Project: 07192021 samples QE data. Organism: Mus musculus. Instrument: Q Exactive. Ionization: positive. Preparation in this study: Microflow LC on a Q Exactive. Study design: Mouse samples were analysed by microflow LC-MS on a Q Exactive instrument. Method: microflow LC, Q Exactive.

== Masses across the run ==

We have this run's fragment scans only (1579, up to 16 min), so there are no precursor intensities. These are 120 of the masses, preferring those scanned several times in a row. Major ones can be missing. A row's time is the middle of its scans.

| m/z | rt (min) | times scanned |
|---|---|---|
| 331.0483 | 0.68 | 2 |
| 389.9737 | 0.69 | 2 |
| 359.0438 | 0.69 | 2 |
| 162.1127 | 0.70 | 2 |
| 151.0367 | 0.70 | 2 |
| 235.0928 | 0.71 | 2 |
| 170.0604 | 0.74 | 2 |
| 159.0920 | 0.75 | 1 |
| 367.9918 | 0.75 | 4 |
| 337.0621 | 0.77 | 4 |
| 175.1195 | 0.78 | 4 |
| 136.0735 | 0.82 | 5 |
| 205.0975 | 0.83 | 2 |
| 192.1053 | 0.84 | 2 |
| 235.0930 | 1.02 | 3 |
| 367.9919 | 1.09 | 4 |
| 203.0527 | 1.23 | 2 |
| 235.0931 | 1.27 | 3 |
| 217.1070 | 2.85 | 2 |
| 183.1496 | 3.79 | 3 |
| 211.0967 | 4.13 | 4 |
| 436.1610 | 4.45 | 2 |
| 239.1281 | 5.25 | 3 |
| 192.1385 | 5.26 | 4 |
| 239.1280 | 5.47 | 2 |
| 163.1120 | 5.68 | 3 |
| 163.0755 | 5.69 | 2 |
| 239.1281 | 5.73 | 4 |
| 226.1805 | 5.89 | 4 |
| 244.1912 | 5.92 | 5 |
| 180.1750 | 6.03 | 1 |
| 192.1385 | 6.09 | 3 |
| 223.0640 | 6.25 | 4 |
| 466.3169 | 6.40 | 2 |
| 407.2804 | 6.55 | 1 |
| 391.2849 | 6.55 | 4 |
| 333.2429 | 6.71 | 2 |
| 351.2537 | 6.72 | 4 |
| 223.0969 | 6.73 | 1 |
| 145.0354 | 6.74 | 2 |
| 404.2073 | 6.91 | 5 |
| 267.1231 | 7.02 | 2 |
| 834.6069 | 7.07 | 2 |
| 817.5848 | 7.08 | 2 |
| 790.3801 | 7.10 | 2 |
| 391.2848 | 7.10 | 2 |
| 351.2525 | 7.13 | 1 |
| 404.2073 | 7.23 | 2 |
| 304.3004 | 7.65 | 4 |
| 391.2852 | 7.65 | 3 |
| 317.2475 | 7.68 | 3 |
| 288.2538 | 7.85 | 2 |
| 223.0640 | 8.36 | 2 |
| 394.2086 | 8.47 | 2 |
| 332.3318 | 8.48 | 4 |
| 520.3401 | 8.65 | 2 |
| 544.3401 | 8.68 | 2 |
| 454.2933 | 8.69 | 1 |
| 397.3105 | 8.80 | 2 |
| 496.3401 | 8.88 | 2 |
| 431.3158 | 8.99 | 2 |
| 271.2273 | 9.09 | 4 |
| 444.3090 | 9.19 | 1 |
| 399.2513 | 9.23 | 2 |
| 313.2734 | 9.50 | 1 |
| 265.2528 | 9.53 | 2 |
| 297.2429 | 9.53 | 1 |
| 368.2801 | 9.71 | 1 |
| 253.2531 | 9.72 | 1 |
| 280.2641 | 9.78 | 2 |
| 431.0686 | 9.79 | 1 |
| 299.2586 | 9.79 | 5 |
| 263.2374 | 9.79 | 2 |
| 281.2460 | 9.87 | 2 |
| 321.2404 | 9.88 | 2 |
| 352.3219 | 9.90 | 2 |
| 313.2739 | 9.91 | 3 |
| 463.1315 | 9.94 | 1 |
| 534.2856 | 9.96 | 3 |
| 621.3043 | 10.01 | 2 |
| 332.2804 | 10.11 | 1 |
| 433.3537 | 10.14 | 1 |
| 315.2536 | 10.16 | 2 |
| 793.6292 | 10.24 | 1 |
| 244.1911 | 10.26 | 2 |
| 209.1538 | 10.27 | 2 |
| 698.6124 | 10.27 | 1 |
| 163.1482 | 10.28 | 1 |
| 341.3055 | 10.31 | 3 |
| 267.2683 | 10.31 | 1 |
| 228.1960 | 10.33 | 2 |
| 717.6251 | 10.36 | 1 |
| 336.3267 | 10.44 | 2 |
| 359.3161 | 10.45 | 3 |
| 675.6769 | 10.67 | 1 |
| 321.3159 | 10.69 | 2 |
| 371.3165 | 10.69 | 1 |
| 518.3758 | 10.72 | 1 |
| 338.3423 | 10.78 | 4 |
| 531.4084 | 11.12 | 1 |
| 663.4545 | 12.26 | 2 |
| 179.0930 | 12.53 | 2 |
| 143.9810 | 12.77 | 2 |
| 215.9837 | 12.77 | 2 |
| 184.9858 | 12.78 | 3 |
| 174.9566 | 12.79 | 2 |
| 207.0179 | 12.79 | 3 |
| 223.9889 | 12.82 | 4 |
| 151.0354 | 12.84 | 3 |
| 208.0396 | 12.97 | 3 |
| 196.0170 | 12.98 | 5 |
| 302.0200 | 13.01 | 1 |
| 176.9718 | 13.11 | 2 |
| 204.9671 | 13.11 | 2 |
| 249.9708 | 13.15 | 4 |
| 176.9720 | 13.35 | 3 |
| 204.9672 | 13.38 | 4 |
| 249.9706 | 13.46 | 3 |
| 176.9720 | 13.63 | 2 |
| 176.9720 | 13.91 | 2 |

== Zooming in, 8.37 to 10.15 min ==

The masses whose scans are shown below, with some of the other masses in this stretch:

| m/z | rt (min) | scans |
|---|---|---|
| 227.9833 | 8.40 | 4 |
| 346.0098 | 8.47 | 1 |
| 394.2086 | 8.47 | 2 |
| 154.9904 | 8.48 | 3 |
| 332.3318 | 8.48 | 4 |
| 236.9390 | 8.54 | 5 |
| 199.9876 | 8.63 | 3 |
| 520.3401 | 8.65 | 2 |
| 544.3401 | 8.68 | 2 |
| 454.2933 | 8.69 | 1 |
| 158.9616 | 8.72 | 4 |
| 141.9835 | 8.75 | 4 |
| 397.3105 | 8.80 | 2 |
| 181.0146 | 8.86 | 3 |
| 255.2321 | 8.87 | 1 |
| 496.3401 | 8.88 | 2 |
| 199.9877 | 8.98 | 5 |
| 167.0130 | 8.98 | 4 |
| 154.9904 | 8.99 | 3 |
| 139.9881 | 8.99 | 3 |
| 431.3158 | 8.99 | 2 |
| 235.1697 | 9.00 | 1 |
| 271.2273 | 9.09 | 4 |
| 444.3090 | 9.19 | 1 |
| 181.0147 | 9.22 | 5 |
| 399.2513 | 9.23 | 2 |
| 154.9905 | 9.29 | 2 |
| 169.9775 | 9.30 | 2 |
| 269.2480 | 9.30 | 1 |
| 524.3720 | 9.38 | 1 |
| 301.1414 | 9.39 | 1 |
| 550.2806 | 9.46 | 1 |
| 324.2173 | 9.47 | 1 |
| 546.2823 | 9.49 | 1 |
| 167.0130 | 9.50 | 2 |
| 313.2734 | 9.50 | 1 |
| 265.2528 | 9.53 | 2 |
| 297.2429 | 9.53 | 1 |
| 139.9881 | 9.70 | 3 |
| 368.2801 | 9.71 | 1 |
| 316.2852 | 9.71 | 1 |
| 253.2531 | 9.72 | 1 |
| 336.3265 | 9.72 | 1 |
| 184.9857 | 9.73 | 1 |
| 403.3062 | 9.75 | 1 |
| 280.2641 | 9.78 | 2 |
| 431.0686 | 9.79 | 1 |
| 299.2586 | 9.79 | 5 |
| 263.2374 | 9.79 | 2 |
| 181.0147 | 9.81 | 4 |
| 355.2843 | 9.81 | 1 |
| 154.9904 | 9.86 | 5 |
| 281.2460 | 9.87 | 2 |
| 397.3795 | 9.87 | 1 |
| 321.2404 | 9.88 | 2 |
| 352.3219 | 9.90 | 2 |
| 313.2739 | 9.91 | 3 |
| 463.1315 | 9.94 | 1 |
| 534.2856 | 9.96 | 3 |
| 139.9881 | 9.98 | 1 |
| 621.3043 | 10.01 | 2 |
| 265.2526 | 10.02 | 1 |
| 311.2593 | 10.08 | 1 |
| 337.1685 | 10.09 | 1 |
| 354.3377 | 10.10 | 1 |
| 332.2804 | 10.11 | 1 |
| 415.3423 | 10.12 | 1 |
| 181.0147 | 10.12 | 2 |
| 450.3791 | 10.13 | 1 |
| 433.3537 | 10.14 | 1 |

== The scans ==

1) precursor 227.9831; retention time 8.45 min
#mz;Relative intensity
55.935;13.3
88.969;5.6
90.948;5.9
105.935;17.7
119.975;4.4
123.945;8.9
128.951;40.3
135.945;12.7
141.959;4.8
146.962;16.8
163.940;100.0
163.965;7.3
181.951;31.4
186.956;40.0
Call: Reads as inorganic or metal-containing ion. Confidence 0.80.

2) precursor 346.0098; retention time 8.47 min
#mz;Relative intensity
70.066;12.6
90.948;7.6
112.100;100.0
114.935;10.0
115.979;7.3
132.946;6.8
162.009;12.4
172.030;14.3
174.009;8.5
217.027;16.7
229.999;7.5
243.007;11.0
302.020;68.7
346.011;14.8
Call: Precursor loses CO2 to 302.020.

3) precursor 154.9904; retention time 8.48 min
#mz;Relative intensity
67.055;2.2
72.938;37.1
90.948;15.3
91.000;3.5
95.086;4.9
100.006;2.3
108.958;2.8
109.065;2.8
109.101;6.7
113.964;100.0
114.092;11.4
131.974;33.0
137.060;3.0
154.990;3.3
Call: Reads as inorganic or metal-containing ion. Confidence 0.80.

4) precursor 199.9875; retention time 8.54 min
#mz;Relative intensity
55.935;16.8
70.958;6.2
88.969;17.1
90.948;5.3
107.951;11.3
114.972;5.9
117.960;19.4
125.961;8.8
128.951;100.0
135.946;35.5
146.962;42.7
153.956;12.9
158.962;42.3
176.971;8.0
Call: Reads as inorganic or metal-containing ion. Confidence 0.80.

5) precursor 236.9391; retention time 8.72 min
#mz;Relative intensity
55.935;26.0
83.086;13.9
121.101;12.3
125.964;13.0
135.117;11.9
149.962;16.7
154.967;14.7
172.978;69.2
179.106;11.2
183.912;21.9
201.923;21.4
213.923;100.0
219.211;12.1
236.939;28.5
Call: Reads as inorganic or metal-containing ion. Confidence 0.80.

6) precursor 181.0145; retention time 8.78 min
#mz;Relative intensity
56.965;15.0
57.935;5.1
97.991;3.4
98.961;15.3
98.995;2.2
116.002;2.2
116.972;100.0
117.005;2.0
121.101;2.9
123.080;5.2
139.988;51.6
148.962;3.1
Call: Reads as inorganic or metal-containing ion. Confidence 0.80.

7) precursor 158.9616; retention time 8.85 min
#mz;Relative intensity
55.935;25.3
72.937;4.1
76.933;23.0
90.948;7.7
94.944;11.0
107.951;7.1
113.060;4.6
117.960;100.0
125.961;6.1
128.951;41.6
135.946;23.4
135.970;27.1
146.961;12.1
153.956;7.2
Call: Reads as salt cluster ion. Confidence 0.80.

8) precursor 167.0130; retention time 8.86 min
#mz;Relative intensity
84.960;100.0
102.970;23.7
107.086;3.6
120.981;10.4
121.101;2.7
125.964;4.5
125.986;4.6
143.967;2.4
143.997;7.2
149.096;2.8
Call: Reads as inorganic or metal-containing ion. Confidence 0.80.

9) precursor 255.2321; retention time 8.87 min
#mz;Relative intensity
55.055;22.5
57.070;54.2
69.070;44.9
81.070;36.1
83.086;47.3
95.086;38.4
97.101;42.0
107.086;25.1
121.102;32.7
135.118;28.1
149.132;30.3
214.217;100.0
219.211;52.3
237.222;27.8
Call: The ion is C16H31O2+. Confidence 1.00.
Peaks:
237.222: C16H29O+ loss of H2O
219.211: C16H27+ loss of 2 H2O
135.118: C10H15+
121.102: C9H13+
107.086: C8H11+
97.101: C7H13+ loss of C9H18O2
95.086: C7H11+ loss of C9H20O2
83.086: C6H11+ loss of C10H20O2
81.070: C6H9+ loss of C10H22O2
69.070: C5H9+ loss of C11H22O2
57.070: C4H9+ loss of C12H22O2
55.055: C4H7+

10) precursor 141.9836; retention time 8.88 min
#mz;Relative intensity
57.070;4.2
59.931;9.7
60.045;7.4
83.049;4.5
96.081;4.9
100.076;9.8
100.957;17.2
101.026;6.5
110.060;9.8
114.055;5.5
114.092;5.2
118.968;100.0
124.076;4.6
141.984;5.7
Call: No confident match or formula.

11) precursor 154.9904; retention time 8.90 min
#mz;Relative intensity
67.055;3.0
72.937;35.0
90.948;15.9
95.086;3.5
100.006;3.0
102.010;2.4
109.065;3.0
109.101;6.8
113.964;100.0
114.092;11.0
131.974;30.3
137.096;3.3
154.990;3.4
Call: Reads as inorganic or metal-containing ion. Confidence 0.80.

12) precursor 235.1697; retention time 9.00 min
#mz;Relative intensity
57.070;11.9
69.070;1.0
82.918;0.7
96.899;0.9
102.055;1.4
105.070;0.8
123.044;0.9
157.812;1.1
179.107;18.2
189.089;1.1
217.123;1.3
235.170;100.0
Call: [M+H]+ of C15H22O2, probably 3,5-Ditert-butyl-4-hydroxybenzaldehyde, CC(C)(C)c1cc(C=O)cc(C(C)(C)C)c1O. Confidence 0.87.
Structure candidates for C15H22O2 [M+H]+, most likely first:
87% 3,5-Ditert-butyl-4-hydroxybenzaldehyde, CC(C)(C)c1cc(C=O)cc(C(C)(C)C)c1O
6% 3,5-Di-tert-butylsalicylaldehyde, CC(C)(C)c1cc(C=O)c(O)c(C(C)(C)C)c1
7% something else
Peaks:
235.170: precursor
179.107: C11H15O2+ (*c1cc(C=O)cc(C(C)(C)C)c1O)
123.044: C7H7O2+ loss of C8H16
105.070: C8H9+ loss of C7H14O2
69.070: C5H9+ loss of C10H14O2
57.070: C4H9+ (*C(C)(C)C)

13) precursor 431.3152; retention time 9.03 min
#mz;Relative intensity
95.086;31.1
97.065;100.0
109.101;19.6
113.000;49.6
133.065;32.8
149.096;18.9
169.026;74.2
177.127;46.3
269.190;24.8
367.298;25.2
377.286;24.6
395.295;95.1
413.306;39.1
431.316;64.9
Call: [M+H]+ of C27H42O4; best candidate, uncertain: CC(CCCC(C)C1CCC2C3C(O)CC4=CC(=O)CCC4(C)C3CCC12C)C(=O)O. Confidence 0.53.
Structure candidates for C27H42O4 [M+H]+, most likely first:
53% CC(CCCC(C)C1CCC2C3C(O)CC4=CC(=O)CCC4(C)C3CCC12C)C(=O)O
5% CC(CCCC(C)C1C(O)CC2C3CC=C4CC(=O)CCC4(C)C3CCC21C)C(=O)O
4% CC(CCCC(C)C1(O)CCC2C3CCC4=CC(=O)CCC4(C)C3CCC21C)C(=O)O
4% CC(CCCC(C)C1CCC2C3CCC4=CC(=O)C(O)CC4(C)C3CCC12C)C(=O)O
34% something else
Peaks:
431.316: precursor
413.306: C27H41O3+ loss of H2O
395.295: C27H39O2+ loss of 2 H2O
269.190: C19H25O+ loss of C8H18O3
177.127: C12H17O+
149.096: C10H13O+
133.065: C9H9O+
109.101: C8H13+
97.065: C6H9O+
95.086: C7H11+

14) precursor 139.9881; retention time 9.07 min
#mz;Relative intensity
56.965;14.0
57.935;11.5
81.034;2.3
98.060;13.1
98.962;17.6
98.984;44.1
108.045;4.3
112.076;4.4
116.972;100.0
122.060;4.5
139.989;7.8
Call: Reads as inorganic or metal-containing ion. Confidence 0.80.

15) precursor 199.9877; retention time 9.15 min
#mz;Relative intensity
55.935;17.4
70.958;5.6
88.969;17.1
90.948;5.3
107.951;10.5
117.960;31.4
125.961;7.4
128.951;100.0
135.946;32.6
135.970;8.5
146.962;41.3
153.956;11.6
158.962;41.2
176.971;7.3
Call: Reads as inorganic or metal-containing ion. Confidence 0.80.

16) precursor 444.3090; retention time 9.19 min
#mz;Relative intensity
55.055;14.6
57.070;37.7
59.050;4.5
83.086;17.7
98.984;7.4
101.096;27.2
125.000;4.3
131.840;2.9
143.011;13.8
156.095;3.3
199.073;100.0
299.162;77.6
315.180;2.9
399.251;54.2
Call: Likely formula C20H43O7P ([M+NH4]+, ion C20H47NO7P+). Confidence 0.88.
Peaks:
399.251: C18H40O7P+ loss of C2H7N
299.162: C12H28O6P+ loss of C8H19NO
199.073: C6H16O5P+
143.011: C2H8O5P+
125.000: C2H6O4P+
101.096: C6H13O+
98.984: H4O4P+
83.086: C6H11+
59.050: C3H7O+
57.070: C4H9+
55.055: C4H7+

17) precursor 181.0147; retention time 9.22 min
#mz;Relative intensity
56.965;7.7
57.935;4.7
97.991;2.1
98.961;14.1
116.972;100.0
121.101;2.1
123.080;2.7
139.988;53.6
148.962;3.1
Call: Reads as inorganic or metal-containing ion. Confidence 0.80.

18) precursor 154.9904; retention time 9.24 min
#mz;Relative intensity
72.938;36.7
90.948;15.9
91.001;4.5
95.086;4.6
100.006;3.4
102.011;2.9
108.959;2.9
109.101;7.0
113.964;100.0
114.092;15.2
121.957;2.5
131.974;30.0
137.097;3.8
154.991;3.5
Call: Reads as inorganic or metal-containing ion. Confidence 0.80.

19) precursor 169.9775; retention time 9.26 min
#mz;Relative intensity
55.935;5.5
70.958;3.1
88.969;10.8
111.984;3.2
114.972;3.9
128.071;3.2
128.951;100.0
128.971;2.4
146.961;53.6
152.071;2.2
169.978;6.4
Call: Reads as inorganic or metal-containing ion. Confidence 0.80.

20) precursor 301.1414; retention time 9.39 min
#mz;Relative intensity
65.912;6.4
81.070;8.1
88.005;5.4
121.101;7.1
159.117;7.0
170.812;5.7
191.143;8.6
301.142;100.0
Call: Tentative composition C16H22NaO4+. Confidence 0.72.
Structure candidates for C16H22O4 [M+Na]+, most likely first:
22% O=C(O)C1C2CCCCC2=C2CCCCC2C1C(=O)O
4% COC1=C(C)C(=O)C(O)=C(C(C)CCC=C(C)C)C1=O
74% something else
Peaks:
301.142: precursor
191.143: C13H19O+ loss of C3H3NaO3
159.117: C12H15+ loss of C4H7NaO4
121.101: C9H13+ loss of C7H9NaO4
81.070: C6H9+

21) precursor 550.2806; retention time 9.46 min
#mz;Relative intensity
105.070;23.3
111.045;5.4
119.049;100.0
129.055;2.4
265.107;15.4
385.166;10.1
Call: Tentative formulas, best first: C32H40NO7+ 0.82. If right, neutral C32H39NO7, [M+H]+. If C32H40NO7+: peaks explained: 385.166 C22H25O6+, 265.107 C14H17O5+, 119.049 C8H7O+, 111.045 C6H7O2+, 105.070 C8H9+.

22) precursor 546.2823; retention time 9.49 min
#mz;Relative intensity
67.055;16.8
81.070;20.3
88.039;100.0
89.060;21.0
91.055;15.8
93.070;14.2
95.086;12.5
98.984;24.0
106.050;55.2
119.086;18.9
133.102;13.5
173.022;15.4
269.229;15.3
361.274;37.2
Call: A weak lead: LPS 20:4, C26H44NO9P, [M+H]+. Confidence 0.57.
Peaks:
361.274: C23H37O3+ loss of C3H8NO6P
173.022: C3H10O6P+
133.102: C10H13+
119.086: C9H11+
106.050: C3H8NO3+
98.984: H4O4P+
95.086: C7H11+
93.070: C7H9+
91.055: C7H7+
89.060: C4H9O2+
88.039: C3H6NO2+
81.070: C6H9+
67.055: C5H7+

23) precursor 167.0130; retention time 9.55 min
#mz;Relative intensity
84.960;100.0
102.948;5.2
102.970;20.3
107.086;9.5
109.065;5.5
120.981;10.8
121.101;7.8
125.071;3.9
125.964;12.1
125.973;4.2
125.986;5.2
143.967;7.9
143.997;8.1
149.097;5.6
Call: Reads as inorganic or metal-containing ion. Confidence 0.80.

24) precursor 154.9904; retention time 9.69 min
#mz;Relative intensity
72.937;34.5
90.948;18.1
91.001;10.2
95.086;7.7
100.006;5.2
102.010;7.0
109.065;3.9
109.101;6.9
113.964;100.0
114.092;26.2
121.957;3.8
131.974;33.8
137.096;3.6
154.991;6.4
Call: Probably not a sample metabolite as such: iron adduct ion, FeC4H7N2O+. Confidence 0.96.

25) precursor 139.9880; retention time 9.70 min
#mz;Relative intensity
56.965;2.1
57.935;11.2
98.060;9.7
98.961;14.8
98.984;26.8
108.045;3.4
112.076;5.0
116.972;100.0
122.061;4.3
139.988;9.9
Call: Reads as inorganic or metal-containing ion. Confidence 0.80.

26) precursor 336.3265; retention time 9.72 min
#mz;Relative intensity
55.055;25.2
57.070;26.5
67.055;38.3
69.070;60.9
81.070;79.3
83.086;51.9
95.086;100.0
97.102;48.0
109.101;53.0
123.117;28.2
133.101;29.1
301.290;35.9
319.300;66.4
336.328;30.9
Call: A weak lead: FA 22:2 amide, C22H41NO, [M+H]+. Confidence 0.60.
Peaks:
336.328: precursor
319.300: C22H39O+ loss of NH3
301.290: C22H37+ loss of H2O + NH3
133.101: C10H13+
123.117: C9H15+
109.101: C8H13+
97.102: C7H13+
95.086: C7H11+
83.086: C6H11+
81.070: C6H9+
69.070: C5H9+
67.055: C5H7+
57.070: C4H9+
55.055: C4H7+

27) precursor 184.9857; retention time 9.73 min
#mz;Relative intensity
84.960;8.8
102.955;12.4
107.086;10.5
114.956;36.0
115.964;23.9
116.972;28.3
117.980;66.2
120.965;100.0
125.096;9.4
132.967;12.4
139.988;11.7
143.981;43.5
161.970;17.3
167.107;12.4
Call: Unknown.

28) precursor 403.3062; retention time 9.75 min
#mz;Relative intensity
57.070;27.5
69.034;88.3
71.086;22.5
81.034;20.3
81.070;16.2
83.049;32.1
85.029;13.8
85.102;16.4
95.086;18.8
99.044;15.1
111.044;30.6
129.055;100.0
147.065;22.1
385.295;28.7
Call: Tentatively Span 40, CCCCCCCCCCCCCCCC(=O)OCC(O)C1OCC(O)C1O or a related isomer (C22H42O6, [M+H]+). Confidence 0.66.
Peaks:
385.295: C22H41O5+ loss of H2O
147.065: C6H11O4+
129.055: C6H9O3+
111.044: C6H7O2+
99.044: C5H7O2+
95.086: C7H11+
85.102: C6H13+
85.029: C4H5O2+
83.049: C5H7O+
81.070: C6H9+
81.034: C5H5O+
71.086: C5H11+
69.034: C4H5O+
57.070: C4H9+

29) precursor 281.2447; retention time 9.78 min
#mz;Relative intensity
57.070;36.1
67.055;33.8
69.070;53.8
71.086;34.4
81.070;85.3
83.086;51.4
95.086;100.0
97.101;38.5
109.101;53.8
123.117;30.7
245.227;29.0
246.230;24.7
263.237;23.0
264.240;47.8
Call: Unknown.

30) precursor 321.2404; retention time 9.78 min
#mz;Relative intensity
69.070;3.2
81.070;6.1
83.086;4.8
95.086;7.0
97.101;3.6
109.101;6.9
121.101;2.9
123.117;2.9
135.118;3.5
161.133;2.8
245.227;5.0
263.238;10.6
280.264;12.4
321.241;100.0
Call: Likely formula C18H34O3 ([M+Na]+, ion C18H34NaO3+). Confidence 0.78. Class: Fatty Acyls. This ion alone may not settle the call.
Peaks:
321.241: precursor
263.238: C18H31O+
245.227: C18H29+
161.133: C12H17+
135.118: C10H15+
123.117: C9H15+ loss of C9H19NaO3
121.101: C9H13+
109.101: C8H13+
97.101: C7H13+
95.086: C7H11+
83.086: C6H11+
81.070: C6H9+
69.070: C5H9+

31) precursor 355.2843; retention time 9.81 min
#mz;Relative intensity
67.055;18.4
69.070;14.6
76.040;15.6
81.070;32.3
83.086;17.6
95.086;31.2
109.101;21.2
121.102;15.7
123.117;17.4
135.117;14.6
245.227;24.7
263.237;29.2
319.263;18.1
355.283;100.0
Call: Precursor loses 2 H2O to 319.263.

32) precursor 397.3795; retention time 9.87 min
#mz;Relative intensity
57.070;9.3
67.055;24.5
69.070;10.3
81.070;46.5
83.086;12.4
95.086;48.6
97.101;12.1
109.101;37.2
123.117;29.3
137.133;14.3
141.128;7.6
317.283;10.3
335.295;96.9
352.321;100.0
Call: Tentative composition C24H49N2O2+. This ion alone may not settle the call. Confidence 0.83.
Peaks:
352.321: C22H42NO2+ loss of C2H7N
141.128: C9H17O+
137.133: C10H17+
123.117: C9H15+
109.101: C8H13+
97.101: C7H13+
95.086: C7H11+
83.086: C6H11+
81.070: C6H9+
69.070: C5H9+
67.055: C5H7+
57.070: C4H9+

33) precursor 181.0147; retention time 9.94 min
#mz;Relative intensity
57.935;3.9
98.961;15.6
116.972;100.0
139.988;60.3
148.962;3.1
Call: Reads as inorganic or metal-containing ion. Confidence 0.80.

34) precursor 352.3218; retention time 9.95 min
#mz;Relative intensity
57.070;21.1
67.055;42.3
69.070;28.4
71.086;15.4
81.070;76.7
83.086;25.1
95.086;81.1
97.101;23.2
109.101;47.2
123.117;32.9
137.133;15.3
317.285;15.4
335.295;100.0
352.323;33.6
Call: A weak lead: FA 22:3, C22H38O2, [M+NH4]+. Confidence 0.51.
Peaks:
352.323: precursor
335.295: C22H39O2+ loss of NH3
317.285: C22H37O+ loss of H2O + NH3
137.133: C10H17+
123.117: C9H15+
109.101: C8H13+
97.101: C7H13+
95.086: C7H11+
83.086: C6H11+
81.070: C6H9+
71.086: C5H11+
69.070: C5H9+
67.055: C5H7+
57.070: C4H9+

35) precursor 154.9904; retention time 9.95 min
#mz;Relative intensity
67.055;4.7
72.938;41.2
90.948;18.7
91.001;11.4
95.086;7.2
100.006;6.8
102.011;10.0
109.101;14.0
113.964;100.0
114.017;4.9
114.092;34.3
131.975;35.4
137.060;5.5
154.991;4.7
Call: Probably not a sample metabolite as such: iron adduct ion, FeC4H7N2O+. Confidence 0.96.

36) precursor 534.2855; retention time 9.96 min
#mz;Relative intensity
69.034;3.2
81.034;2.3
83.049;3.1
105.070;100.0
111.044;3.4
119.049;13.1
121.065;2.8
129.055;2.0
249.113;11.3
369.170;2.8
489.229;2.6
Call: Tentative formulas, best first: C32H40NO6+ 0.84. If C32H40NO6+: fragments: 249.113 C14H17O4+, 119.049 C8H7O+, 105.070 C8H9+.

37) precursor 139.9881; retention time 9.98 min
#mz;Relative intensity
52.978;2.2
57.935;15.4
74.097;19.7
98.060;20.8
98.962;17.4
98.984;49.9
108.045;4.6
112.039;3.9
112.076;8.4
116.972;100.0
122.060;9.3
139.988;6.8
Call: Reads as inorganic or metal-containing ion. Confidence 0.80.

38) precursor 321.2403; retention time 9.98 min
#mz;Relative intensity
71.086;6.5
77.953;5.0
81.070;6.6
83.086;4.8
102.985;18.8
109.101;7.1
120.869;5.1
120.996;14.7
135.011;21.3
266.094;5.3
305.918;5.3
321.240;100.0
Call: The ion is C18H34NaO3+. This ion alone may not settle the call.

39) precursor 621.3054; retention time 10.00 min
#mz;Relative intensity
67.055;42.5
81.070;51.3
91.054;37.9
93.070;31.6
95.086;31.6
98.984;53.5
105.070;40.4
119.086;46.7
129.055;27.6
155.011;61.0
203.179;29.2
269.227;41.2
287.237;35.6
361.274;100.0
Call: A weak lead: LPI 20:4, C29H49O12P, [M+H]+. Confidence 0.64.
Peaks:
361.274: C23H37O3+
287.237: C20H31O+
269.227: C20H29+
203.179: C15H23+
155.011: C3H8O5P+
129.055: C6H9O3+
119.086: C9H11+
105.070: C8H9+
98.984: H4O4P+
95.086: C7H11+
93.070: C7H9+
91.054: C7H7+
81.070: C6H9+
67.055: C5H7+

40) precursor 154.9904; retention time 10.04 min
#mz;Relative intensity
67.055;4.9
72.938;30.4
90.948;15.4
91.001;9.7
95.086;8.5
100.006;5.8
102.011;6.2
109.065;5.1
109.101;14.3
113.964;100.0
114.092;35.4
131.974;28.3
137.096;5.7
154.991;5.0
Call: Probably not a sample metabolite as such: iron adduct ion, FeC4H7N2O+. Confidence 0.96.

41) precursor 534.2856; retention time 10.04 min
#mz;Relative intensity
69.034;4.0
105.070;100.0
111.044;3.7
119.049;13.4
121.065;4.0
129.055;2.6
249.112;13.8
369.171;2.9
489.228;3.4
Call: Tentative formulas, best first: C32H40NO6+ 0.80. If C32H40NO6+: assigned product ions: 249.112 C14H17O4+, 121.065 C8H9O+, 119.049 C8H7O+, 105.070 C8H9+.

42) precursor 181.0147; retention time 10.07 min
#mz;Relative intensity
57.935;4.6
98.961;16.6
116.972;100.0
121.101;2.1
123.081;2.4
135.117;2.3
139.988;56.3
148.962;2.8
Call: Reads as inorganic or metal-containing ion. Confidence 0.80.

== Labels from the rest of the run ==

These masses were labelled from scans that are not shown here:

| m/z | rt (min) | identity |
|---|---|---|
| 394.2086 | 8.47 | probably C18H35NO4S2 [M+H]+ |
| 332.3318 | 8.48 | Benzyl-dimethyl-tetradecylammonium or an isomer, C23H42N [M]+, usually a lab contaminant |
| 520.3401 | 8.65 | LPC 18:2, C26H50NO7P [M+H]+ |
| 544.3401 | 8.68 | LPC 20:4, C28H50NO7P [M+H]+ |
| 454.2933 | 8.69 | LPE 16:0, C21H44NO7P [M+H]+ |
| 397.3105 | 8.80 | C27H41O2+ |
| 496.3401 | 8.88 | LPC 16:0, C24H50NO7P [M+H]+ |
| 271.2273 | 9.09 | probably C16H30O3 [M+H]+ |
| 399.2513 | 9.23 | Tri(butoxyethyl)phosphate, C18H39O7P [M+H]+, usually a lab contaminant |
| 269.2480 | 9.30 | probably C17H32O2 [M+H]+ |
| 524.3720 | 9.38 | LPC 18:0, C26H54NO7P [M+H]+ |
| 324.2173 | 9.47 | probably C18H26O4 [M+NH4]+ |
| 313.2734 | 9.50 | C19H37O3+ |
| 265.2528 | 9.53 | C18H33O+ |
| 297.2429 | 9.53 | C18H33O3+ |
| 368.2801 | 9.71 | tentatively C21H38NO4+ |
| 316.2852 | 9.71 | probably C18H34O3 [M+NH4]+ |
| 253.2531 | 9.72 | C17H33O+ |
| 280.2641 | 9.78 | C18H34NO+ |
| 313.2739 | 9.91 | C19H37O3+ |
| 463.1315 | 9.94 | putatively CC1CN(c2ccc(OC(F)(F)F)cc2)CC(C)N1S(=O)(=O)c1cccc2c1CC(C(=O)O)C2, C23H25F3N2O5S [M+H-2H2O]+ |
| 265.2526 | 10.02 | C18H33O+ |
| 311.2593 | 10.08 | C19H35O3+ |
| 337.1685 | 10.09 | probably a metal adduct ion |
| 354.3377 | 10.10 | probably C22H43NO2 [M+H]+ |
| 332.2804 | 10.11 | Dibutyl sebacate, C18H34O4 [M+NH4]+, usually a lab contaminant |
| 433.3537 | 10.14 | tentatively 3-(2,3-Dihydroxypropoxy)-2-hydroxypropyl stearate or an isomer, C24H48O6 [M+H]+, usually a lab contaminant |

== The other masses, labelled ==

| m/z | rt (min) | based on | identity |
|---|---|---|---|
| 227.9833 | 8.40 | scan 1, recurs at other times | probably an inorganic or metal-containing ion (perhaps background, or a peak's tail) |
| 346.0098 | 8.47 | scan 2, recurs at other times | unlabelled (perhaps background, or a peak's tail) |
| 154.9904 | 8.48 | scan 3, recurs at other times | probably an inorganic or metal-containing ion (perhaps background, or a peak's tail) |
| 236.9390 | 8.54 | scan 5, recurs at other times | probably an inorganic or metal-containing ion (perhaps background, or a peak's tail) |
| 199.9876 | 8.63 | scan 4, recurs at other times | probably an inorganic or metal-containing ion (perhaps background, or a peak's tail) |
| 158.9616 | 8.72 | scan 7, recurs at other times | probably a salt cluster ion (perhaps background, or a peak's tail) |
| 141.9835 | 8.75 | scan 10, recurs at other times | unlabelled (perhaps background, or a peak's tail) |
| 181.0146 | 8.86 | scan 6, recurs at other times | probably an inorganic or metal-containing ion (perhaps background, or a peak's tail) |
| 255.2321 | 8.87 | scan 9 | C16H31O2+ |
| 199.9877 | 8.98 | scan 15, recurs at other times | probably an inorganic or metal-containing ion (perhaps background, or a peak's tail) |
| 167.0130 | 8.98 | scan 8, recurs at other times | probably an inorganic or metal-containing ion (perhaps background, or a peak's tail) |
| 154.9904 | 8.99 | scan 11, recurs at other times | probably an inorganic or metal-containing ion (perhaps background, or a peak's tail) |
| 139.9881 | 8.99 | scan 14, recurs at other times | probably an inorganic or metal-containing ion (perhaps background, or a peak's tail) |
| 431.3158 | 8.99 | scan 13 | tentatively CC(CCCC(C)C1CCC2C3C(O)CC4=CC(=O)CCC4(C)C3CCC12C)C(=O)O, C27H42O4 [M+H]+ |
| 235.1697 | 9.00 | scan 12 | likely 3,5-Ditert-butyl-4-hydroxybenzaldehyde, C15H22O2 [M+H]+, usually a lab contaminant |
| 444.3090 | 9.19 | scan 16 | probably C20H43O7P [M+NH4]+ |
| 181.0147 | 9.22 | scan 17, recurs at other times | probably an inorganic or metal-containing ion (perhaps background, or a peak's tail) |
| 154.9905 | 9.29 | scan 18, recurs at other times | probably an inorganic or metal-containing ion (perhaps background, or a peak's tail) |
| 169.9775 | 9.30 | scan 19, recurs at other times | probably an inorganic or metal-containing ion (perhaps background, or a peak's tail) |
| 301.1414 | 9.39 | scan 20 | tentatively C16H22NaO4+ |
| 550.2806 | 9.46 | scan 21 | unlabelled |
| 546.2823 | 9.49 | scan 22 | tentatively LPS 20:4, C26H44NO9P [M+H]+ |
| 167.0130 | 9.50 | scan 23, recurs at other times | probably an inorganic or metal-containing ion (perhaps background, or a peak's tail) |
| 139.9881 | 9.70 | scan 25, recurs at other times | probably an inorganic or metal-containing ion (perhaps background, or a peak's tail) |
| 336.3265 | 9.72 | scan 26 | tentatively FA 22:2 amide, C22H41NO [M+H]+, usually a lab contaminant |
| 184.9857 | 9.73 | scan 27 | unlabelled |
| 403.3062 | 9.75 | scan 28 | tentatively Span 40 or an isomer, C22H42O6 [M+H]+, usually a lab contaminant |
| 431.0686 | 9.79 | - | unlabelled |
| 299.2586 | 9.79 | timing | probably [M+H]+ of the molecule that gives 316.2852 (C18H34O3) |
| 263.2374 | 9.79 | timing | probably [M+H-2H2O]+ of the molecule that gives 316.2852 (C18H34O3) |
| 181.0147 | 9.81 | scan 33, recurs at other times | probably an inorganic or metal-containing ion (perhaps background, or a peak's tail) |
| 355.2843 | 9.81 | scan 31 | unlabelled |
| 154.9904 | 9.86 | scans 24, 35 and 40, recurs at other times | probably an iron adduct ion (perhaps background, or a peak's tail) |
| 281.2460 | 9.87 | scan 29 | unlabelled |
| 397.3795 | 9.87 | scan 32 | tentatively C24H49N2O2+ |
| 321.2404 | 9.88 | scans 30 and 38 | probably C18H34O3 [M+Na]+ |
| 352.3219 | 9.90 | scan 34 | tentatively FA 22:3, C22H38O2 [M+NH4]+ |
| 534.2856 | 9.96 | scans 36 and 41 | unlabelled |
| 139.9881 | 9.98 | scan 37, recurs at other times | probably an inorganic or metal-containing ion (perhaps background, or a peak's tail) |
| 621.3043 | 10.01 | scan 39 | tentatively LPI 20:4, C29H49O12P [M+H]+ |
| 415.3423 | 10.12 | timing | probably [M+H-H2O]+ of the molecule that gives 433.3537 (C24H48O6), usually a lab contaminant |
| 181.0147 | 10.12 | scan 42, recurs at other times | probably an inorganic or metal-containing ion (perhaps background, or a peak's tail) |
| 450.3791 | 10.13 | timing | probably [M+NH4]+ of the molecule that gives 433.3537 (C24H48O6), usually a lab contaminant |

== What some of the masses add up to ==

- At 9.71 min, 3 masses probably come from one molecule, C18H34O3: 316.2852 [M+NH4]+, 299.2586 [M+H]+ and 263.2374 [M+H-2H2O]+.
- At 10.14 min, 3 masses probably come from one molecule, tentatively 3-(2,3-Dihydroxypropoxy)-2-hydroxypropyl stearate or an isomer (C24H48O6), usually a lab contaminant: 433.3537 [M+H]+, 450.3791 [M+NH4]+ and 415.3423 [M+H-H2O]+.